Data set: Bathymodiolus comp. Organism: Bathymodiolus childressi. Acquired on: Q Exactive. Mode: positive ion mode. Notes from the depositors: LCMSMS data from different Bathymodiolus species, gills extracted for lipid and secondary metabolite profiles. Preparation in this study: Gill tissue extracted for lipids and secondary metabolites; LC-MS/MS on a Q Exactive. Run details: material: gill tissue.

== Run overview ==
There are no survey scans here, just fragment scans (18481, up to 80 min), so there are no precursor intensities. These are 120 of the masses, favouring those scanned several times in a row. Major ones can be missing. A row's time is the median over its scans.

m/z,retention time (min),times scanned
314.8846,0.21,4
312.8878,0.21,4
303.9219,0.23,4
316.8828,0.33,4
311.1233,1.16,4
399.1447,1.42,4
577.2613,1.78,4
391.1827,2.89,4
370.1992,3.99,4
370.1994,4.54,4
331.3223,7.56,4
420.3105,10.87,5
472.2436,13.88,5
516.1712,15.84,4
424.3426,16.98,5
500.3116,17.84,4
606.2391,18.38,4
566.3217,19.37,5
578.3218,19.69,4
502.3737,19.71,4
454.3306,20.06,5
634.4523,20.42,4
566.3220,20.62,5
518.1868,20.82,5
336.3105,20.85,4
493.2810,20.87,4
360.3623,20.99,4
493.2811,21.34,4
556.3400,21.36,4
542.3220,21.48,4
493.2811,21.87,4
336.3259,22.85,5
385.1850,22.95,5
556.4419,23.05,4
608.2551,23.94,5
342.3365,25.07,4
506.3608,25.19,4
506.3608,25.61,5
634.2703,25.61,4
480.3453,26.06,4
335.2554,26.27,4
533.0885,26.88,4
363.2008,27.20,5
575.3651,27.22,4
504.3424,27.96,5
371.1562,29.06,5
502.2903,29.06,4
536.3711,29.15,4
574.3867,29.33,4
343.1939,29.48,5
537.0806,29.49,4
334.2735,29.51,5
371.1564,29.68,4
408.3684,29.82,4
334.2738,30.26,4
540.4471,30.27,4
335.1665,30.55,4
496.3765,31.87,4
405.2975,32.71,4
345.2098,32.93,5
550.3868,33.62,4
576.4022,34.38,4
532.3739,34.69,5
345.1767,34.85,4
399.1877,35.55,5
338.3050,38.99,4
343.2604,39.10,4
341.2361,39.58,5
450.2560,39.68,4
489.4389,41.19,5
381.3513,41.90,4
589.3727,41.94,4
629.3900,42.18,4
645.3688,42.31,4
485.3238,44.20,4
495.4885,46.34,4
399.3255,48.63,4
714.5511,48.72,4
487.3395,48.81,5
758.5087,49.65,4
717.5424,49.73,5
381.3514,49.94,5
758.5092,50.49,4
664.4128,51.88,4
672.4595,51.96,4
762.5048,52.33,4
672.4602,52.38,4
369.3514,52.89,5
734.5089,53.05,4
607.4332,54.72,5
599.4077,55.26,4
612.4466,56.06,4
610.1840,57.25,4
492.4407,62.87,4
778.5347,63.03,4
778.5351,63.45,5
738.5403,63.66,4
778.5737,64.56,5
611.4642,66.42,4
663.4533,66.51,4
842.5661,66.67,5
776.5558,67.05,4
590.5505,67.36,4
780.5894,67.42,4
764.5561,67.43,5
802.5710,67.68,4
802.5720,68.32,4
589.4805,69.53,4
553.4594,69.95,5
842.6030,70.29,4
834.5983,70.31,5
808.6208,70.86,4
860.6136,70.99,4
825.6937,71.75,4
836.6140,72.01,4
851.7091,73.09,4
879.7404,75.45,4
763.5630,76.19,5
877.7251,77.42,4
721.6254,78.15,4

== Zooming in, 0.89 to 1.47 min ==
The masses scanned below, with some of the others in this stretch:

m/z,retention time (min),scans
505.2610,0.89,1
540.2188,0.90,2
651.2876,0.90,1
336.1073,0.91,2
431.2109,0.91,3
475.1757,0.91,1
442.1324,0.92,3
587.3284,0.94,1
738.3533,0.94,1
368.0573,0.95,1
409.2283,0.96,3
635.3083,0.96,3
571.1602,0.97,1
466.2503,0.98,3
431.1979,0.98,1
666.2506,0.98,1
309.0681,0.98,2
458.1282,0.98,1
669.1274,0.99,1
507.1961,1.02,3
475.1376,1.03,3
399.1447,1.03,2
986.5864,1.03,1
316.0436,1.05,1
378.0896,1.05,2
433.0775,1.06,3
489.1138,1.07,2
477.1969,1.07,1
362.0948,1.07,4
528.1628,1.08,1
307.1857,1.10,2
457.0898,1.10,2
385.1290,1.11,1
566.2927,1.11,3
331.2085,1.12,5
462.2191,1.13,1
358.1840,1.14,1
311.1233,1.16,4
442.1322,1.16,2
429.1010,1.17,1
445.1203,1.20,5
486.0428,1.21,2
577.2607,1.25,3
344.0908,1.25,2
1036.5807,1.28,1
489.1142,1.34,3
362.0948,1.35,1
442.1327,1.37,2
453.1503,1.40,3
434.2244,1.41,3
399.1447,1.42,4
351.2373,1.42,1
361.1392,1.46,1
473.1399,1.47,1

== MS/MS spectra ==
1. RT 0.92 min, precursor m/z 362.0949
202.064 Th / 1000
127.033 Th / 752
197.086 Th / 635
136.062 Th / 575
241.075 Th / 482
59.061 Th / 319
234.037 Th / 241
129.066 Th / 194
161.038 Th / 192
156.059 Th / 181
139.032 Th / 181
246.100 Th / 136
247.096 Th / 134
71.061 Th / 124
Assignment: Tentative composition C12H20N5O4S2+. Another ion of the same compound would help confirm this.
Fragment ions: 59.061: C2H7N2+ | 71.061: C3H7N2+ | 127.033: C5H7N2S+ | 129.066: C5H9N2O2+ | 139.032: C6H7N2S+ | 156.059: C6H10N3S+ | 161.038: C5H9N2O2S+ | 202.064: C7H12N3O2S+ | 234.037: C7H12N3O2S2+ | 241.075: C9H13N4O2S+ | 246.100: C11H12N5O2+ | 247.096: C12H13N3O3+•

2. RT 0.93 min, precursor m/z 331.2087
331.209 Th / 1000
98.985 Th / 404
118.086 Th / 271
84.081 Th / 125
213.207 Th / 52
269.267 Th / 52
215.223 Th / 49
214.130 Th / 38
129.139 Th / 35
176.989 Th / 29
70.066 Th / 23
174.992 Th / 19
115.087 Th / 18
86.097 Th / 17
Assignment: Fragments with one fitting formula: 129.139 C7H17N2+, 118.086 C5H12NO2+, 84.081 C5H10N+, 70.066 C4H8N+. Formula: undetermined. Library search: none.

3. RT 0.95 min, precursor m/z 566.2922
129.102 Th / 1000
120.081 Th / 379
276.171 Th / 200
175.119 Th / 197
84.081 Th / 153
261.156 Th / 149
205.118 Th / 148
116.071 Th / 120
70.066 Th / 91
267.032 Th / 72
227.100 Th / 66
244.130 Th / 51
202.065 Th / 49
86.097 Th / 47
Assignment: Tentative composition C25H40N7O8+.
Fragment ions: 70.066: C4H8N+ | 84.081: C5H10N+ | 86.097: C5H12N+ | 116.071: C5H10NO2+ | 120.081: C8H10N+ | 129.102: C6H13N2O+ | 175.119: C6H15N4O2+ | 202.065: C15H8N+ | 205.118: C8H17N2O4+ | 244.130: C10H18N3O4+ | 261.156: C10H21N4O4+

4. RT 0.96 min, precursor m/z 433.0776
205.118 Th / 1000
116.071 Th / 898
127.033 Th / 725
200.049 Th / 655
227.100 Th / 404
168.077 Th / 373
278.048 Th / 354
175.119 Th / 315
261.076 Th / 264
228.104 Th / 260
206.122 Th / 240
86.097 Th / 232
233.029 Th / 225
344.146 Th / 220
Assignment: Likely formula C14H20N6O4S3 ([M+H]+, ion C14H21N6O4S3+). A better scan would help confirm this.
Ranked candidates for C14H20N6O4S3 [M+H]+: Cn1cnc(SSSc2ncn(C)c2CC(N)C(=O)O)c1CC(N)C(=O)O (in silico) (0.14) | not listed (0.86)
Fragment ions: 86.097: C5H12N+ | 116.071: C5H10NO2+ | 127.033: C5H7N2S+ | 168.077: C7H10N3O2+ | 175.119: C6H15N4O2+ | 200.049: C7H10N3O2S+ | 205.118: C8H17N2O4+ | 228.104: C9H16N4OS+•

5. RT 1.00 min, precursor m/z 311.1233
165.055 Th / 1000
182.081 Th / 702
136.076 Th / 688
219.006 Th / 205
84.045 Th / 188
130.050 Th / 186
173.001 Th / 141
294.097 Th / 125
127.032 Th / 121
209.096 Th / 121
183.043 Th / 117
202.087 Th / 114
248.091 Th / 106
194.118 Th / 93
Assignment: Likely Glutamyltyrosine, NC(CCC(=O)NC(Cc1ccc(O)cc1)C(=O)O)C(=O)O (C14H18N2O6, [M+H]+). Likely class: Carboxylic acids and derivatives.
Ranked candidates for C14H18N2O6 [M+H]+: Glutamyltyrosine, NC(CCC(=O)NC(Cc1ccc(O)cc1)C(=O)O)C(=O)O (0.83) | not listed (0.17)
Fragment ions: 84.045: C4H6NO+ | 130.050: C5H8NO3+ | 136.076: C8H10NO+ tyrosine immonium | 165.055: C9H9O3+ | 182.081: C9H12NO3+ | 194.118: C11H16NO2+ | 202.087: C12H12NO2+

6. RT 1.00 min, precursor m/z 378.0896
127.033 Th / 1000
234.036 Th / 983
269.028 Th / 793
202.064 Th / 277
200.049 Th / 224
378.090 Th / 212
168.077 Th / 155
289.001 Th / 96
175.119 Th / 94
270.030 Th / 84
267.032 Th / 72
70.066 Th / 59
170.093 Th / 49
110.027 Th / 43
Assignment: Likely formula C12H19N5O5S2 ([M+H]+, ion C12H20N5O5S2+).
Ranked candidates for C12H19N5O5S2 [M+H]+: Cn1cnc(SSCC(N)C(=O)NCC(=O)O)c1CC(N)C(=O)O (in silico) (0.16) | not listed (0.84)
Fragment ions: 70.066: C4H8N+ | 110.027: C2H8NO2S+ | 127.033: C5H7N2S+ | 168.077: C7H10N3O2+ | 170.093: C7H12N3O2+ | 175.119: C6H15N4O2+ | 200.049: C7H10N3O2S+ | 202.064: C7H12N3O2S+ | 234.036: C7H12N3O2S2+ | 378.090: C12H20N5O5S2+ (precursor)

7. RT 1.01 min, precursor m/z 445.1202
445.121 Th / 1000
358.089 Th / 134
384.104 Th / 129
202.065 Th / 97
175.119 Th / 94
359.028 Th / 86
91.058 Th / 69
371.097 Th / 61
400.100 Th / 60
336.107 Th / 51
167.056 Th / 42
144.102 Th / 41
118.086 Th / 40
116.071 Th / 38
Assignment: [M+K]+ of C20H26N2O5S; a weak lead is alacepril, CC(=O)SCC(C)C(=O)N1CCCC1C(=O)NC(Cc1ccccc1)C(=O)O or something close to it. A better scan would help confirm this.
Fragment ions: 91.058: C4H11S+ | 116.071: C5H10NO2+ | 118.086: C5H12NO2+ | 144.102: C7H14NO2+ | 202.065: C10H13KNO+ | 336.107: C20H18NO2S+ | 358.089: C17H21KNO3S+ (loss of C3H5NO2) | 371.097: C18H22KNO3S+• | 384.104: C19H23KNO3S+ (loss of CH3NO2) | 400.100: C19H23KNO4S+ (loss of CH3NO) | 445.121: C20H26KN2O5S+ (precursor)

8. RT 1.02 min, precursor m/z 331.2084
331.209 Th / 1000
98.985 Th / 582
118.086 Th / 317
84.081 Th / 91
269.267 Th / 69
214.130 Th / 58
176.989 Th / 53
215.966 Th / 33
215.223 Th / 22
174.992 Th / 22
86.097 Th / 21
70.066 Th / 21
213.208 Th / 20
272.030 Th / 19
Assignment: Fragments with one fitting formula: 118.086 C5H12NO2+, 84.081 C5H10N+. Formula: undetermined. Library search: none.

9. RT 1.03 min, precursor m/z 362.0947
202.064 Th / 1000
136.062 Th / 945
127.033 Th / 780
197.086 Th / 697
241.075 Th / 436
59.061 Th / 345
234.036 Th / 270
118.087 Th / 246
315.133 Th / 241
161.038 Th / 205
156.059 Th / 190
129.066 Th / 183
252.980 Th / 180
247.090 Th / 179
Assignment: Tentative composition C12H20N5O4S2+. Another ion of the same compound would help confirm this.
Fragment ions: 59.061: C2H7N2+ | 118.087: C5H12NO2+ | 127.033: C5H7N2S+ | 129.066: C5H9N2O2+ | 156.059: C6H10N3S+ | 161.038: C5H9N2O2S+ | 202.064: C7H12N3O2S+ | 234.036: C7H12N3O2S2+

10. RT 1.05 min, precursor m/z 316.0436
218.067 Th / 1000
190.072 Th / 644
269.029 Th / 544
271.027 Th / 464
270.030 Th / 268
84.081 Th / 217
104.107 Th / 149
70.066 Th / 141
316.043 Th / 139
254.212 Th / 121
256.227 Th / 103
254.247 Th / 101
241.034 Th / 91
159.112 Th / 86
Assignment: Neutral losses: H3PO4 to 218.067. Fragments with one fitting formula: 104.107 C5H14NO+, 84.081 C5H10N+, 70.066 C4H8N+. Formula: undetermined. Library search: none.

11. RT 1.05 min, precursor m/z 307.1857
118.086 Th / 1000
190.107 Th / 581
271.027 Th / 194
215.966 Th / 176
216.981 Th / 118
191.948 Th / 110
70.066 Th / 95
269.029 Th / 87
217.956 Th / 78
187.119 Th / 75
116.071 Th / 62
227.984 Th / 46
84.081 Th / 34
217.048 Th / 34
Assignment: Fragments with one fitting formula: 118.086 C5H12NO2+, 116.071 C5H10NO2+, 70.066 C4H8N+. Formula: undetermined. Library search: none.

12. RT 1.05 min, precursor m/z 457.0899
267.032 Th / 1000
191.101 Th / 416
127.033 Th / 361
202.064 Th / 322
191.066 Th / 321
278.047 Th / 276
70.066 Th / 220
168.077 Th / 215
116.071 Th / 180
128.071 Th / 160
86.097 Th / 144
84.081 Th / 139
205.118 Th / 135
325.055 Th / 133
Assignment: Fragments with one fitting formula: 168.077 C7H10N3O2+, 128.071 C6H10NO2+, 116.071 C5H10NO2+, 86.097 C5H12N+, 84.081 C5H10N+, 70.066 C4H8N+. Formula: undetermined. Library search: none.

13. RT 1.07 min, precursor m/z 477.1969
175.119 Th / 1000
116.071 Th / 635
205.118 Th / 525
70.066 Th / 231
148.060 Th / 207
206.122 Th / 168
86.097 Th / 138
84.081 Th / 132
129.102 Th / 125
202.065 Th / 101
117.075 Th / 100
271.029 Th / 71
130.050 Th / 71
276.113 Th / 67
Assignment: Fragments with one fitting formula: 130.050 C5H8NO3+, 129.102 C6H13N2O+, 116.071 C5H10NO2+, 86.097 C5H12N+, 84.081 C5H10N+, 70.066 C4H8N+. Formula: undetermined. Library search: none.

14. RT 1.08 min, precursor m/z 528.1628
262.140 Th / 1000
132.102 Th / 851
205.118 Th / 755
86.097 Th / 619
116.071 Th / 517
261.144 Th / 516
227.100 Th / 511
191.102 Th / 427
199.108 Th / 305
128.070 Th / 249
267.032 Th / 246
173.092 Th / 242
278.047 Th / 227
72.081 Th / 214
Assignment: Fragments with one fitting formula: 132.102 C6H14NO2+, 116.071 C5H10NO2+, 86.097 C5H12N+, 72.081 C4H10N+. Formula: undetermined. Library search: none.

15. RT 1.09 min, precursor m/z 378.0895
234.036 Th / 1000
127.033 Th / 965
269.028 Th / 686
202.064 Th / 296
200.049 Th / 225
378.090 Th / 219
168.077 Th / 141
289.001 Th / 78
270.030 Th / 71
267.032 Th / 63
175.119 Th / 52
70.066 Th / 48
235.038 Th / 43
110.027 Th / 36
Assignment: Likely formula C12H19N5O5S2 ([M+H]+, ion C12H20N5O5S2+).
Ranked candidates for C12H19N5O5S2 [M+H]+: Cn1cnc(SSCC(N)C(=O)NCC(=O)O)c1CC(N)C(=O)O (in silico) (0.16) | not listed (0.84)
Fragment ions: 70.066: C4H8N+ | 127.033: C5H7N2S+ | 168.077: C7H10N3O2+ | 175.119: C6H15N4O2+ | 200.049: C7H10N3O2S+ | 202.064: C7H12N3O2S+ | 234.036: C7H12N3O2S2+ | 378.090: C12H20N5O5S2+ (precursor)

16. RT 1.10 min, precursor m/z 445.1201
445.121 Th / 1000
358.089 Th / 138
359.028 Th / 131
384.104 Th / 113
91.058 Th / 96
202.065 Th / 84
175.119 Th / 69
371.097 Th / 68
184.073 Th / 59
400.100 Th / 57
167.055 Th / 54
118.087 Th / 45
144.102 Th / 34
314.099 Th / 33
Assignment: Neutral losses: CH3NO to 400.100. Fragments with one fitting formula: 144.102 C7H14NO2+, 118.087 C5H12NO2+. Formula: undetermined. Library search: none.

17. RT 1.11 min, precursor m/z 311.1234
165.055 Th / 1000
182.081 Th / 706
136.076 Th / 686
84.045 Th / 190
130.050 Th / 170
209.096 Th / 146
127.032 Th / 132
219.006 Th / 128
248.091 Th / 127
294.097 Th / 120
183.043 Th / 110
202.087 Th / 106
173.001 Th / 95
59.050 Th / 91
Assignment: Likely Glutamyltyrosine, NC(CCC(=O)NC(Cc1ccc(O)cc1)C(=O)O)C(=O)O or a close isomer (C14H18N2O6, [M+H]+). Likely class: Carboxylic acids and derivatives.
Ranked candidates for C14H18N2O6 [M+H]+: Glutamyltyrosine, NC(CCC(=O)NC(Cc1ccc(O)cc1)C(=O)O)C(=O)O (0.33) | NC(=O)CCC(NC(Cc1ccc(O)cc1)C(=O)O)C(=O)O (0.10) | not listed (0.57)
Fragment ions: 59.050: C3H7O+ | 84.045: C4H6NO+ | 130.050: C5H8NO3+ | 136.076: C8H10NO+ | 165.055: C9H9O3+ | 182.081: C9H12NO3+ | 202.087: C12H12NO2+

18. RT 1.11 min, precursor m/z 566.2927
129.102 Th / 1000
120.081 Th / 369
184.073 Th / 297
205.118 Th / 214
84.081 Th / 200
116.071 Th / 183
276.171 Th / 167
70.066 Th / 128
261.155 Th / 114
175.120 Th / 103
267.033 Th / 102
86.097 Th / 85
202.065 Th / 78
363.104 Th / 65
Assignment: Tentative composition C25H40N7O8+.
Fragment ions: 70.066: C4H8N+ | 84.081: C5H10N+ | 86.097: C5H12N+ | 116.071: C5H10NO2+ | 120.081: C8H10N+ | 129.102: C6H13N2O+ | 175.120: C6H15N4O2+ | 202.065: C15H8N+ | 205.118: C8H17N2O4+ | 276.171: C13H20N6O+•

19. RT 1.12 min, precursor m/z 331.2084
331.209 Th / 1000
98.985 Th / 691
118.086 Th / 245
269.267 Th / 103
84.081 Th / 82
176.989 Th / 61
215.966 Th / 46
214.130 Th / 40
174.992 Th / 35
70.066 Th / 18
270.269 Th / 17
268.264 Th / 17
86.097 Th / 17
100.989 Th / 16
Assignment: Fragments with one fitting formula: 118.086 C5H12NO2+, 84.081 C5H10N+. Formula: undetermined. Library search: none.

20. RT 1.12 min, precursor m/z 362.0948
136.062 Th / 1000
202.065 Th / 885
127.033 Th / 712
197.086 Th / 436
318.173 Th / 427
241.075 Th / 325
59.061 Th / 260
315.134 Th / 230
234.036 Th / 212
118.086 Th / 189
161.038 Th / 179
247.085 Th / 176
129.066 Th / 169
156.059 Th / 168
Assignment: Tentative composition C12H20N5O4S2+. Another ion of the same compound would help confirm this.
Fragment ions: 59.061: C2H7N2+ | 118.086: C5H12NO2+ | 127.033: C5H7N2S+ | 129.066: C5H9N2O2+ | 156.059: C6H10N3S+ | 161.038: C5H9N2O2S+ | 202.065: C7H12N3O2S+

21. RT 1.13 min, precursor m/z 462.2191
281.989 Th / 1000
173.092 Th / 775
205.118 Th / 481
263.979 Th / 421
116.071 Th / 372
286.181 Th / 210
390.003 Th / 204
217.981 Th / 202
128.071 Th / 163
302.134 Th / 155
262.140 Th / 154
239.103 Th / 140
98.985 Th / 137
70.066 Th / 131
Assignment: Likely formula C18H31N5O9 ([M+H]+, ion C18H32N5O9+). A better scan would help confirm this.
Ranked candidates for C18H31N5O9 [M+H]+: Ala-gamma-Glu-meso-Dap-Ala, CC(N)C(=O)NC(CCC(=O)NC(CCCC(N)C(=O)O)C(=O)NC(C)C(=O)O)C(=O)O (0.28) | not listed (0.72)
Fragment ions: 70.066: C4H8N+ | 116.071: C5H10NO2+ | 128.071: C6H10NO2+ | 173.092: C7H13N2O3+ | 205.118: C8H17N2O4+ | 239.103: C11H15N2O4+ | 262.140: C10H20N3O5+

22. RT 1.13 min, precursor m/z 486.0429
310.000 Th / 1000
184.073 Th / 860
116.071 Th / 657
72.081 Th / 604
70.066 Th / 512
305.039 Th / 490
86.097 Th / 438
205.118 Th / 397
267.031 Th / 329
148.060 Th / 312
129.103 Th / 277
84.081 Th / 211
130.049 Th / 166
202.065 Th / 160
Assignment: Fragments with one fitting formula: 129.103 C6H13N2O+, 116.071 C5H10NO2+, 86.097 C5H12N+, 84.081 C5H10N+, 72.081 C4H10N+, 70.066 C4H8N+. Tentative formulas, best first: C12H18N5O12P2+, score 0.40. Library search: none.

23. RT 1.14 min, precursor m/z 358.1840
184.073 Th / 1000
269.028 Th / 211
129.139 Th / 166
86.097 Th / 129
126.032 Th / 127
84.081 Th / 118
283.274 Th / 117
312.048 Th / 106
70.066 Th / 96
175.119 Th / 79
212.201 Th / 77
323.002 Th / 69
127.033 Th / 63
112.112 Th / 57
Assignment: Fragments with one fitting formula: 129.139 C7H17N2+, 112.112 C7H14N+, 86.097 C5H12N+, 84.081 C5H10N+, 70.066 C4H8N+. Formula: undetermined. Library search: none.

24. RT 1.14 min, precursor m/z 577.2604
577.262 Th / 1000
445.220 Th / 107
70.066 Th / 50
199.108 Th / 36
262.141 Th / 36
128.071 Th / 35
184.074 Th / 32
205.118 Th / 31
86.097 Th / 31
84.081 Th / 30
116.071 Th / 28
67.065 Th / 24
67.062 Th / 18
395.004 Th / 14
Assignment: Neutral losses: C5H8O4 to 445.220. Fragments with one fitting formula: 128.071 C6H10NO2+, 116.071 C5H10NO2+, 86.097 C5H12N+, 84.081 C5H10N+, 70.066 C4H8N+. Formula: undetermined. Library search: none.

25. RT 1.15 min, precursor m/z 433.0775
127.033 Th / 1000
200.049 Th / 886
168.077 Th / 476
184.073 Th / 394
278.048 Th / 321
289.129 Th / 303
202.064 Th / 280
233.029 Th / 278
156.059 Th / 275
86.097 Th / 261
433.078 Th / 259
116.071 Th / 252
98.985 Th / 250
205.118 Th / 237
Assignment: Fragments with one fitting formula: 116.071 C5H10NO2+, 86.097 C5H12N+. Formula: undetermined. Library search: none.

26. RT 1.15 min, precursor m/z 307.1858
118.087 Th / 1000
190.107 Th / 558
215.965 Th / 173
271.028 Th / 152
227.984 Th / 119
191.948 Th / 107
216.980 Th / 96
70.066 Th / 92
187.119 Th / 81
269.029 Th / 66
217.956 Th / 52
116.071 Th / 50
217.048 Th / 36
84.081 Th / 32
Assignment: Fragments with one fitting formula: 118.087 C5H12NO2+, 70.066 C4H8N+. Formula: undetermined. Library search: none.

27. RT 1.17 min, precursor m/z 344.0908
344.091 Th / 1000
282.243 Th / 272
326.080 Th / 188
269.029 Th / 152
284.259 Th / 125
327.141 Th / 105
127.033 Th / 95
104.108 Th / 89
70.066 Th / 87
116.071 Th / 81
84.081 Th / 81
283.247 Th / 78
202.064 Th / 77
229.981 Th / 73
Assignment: Neutral losses: H2O to 326.080. Fragments with one fitting formula: 116.071 C5H10NO2+, 104.108 C5H14NO+, 84.081 C5H10N+, 70.066 C4H8N+. Formula: undetermined. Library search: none.

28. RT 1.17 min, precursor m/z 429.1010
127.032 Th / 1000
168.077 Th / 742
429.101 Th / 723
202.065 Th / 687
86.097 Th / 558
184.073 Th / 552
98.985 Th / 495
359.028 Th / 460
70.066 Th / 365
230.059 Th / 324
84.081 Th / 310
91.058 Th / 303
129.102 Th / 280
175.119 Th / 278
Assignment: Fragments with one fitting formula: 86.097 C5H12N+, 84.081 C5H10N+, 70.066 C4H8N+. Formula: undetermined. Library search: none.

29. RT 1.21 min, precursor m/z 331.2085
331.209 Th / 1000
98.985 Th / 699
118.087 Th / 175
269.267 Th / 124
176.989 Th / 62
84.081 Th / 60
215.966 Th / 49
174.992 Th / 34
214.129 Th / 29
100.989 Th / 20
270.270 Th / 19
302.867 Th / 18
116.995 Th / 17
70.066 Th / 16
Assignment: [M+Na]+ of C15H32O6; a weak lead is PPG (5), CC(O)COC(C)COC(C)COC(C)COC(C)CO or something close to it. Another ion of the same compound would help confirm this.

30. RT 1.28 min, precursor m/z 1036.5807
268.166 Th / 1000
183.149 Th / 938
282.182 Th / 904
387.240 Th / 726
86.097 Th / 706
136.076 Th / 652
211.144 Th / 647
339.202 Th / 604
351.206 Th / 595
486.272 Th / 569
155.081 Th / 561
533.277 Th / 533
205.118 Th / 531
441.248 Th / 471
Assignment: Fragments with one fitting formula: 86.097 C5H12N+. Formula: undetermined. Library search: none.

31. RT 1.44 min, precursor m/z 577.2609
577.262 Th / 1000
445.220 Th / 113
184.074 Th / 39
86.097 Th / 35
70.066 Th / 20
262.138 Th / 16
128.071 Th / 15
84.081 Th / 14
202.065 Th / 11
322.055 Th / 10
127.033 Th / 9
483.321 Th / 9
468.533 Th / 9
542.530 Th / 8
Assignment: Neutral losses: C5H8O4 to 445.220. Fragments with one fitting formula: 128.071 C6H10NO2+, 86.097 C5H12N+, 84.081 C5H10N+, 70.066 C4H8N+. Formula: undetermined. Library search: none.

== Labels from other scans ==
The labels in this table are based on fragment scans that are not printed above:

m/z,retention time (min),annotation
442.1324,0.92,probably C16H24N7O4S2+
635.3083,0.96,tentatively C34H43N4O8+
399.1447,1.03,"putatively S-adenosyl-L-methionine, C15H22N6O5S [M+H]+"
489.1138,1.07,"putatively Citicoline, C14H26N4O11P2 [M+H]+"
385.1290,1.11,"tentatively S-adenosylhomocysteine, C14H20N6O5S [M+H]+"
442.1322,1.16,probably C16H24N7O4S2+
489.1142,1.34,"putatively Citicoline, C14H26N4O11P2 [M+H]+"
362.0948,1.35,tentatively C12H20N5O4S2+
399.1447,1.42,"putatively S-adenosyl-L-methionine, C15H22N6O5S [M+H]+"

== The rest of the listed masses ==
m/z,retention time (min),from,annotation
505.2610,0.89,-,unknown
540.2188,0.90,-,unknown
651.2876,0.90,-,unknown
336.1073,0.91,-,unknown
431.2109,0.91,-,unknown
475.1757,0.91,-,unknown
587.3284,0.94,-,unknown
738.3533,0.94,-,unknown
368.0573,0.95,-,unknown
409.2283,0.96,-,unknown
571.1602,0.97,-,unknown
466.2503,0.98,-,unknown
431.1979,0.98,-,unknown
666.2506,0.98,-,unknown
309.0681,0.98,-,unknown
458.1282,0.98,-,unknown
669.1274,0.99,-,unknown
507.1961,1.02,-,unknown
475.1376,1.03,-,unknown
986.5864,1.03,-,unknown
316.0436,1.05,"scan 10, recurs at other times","unknown (perhaps background, or a peak's tail)"
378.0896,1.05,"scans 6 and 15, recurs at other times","probably C12H19N5O5S2 [M+H]+ (perhaps background, or a peak's tail)"
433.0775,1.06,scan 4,probably C14H20N6O4S3 [M+H]+
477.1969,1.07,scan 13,unknown
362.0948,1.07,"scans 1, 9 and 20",tentatively C12H20N5O4S2+
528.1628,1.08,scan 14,unknown
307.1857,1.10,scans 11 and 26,unknown
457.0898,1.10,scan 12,unknown
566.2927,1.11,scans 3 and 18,tentatively C25H40N7O8+
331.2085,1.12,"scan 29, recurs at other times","tentatively PPG (5) or an isomer, C15H32O6 [M+Na]+, usually a lab contaminant (perhaps background, or a peak's tail)"
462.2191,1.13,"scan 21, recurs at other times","probably C18H31N5O9 [M+H]+ (perhaps background, or a peak's tail)"
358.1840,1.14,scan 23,unknown
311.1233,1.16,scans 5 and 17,"likely Glutamyltyrosine, C14H18N2O6 [M+H]+"
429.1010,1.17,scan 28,unknown
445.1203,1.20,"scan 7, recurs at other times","tentatively alacepril or an isomer, C20H26N2O5S [M+K]+ (perhaps background, or a peak's tail)"
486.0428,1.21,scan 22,unknown
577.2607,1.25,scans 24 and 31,unknown
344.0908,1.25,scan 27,unknown
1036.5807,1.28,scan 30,unknown
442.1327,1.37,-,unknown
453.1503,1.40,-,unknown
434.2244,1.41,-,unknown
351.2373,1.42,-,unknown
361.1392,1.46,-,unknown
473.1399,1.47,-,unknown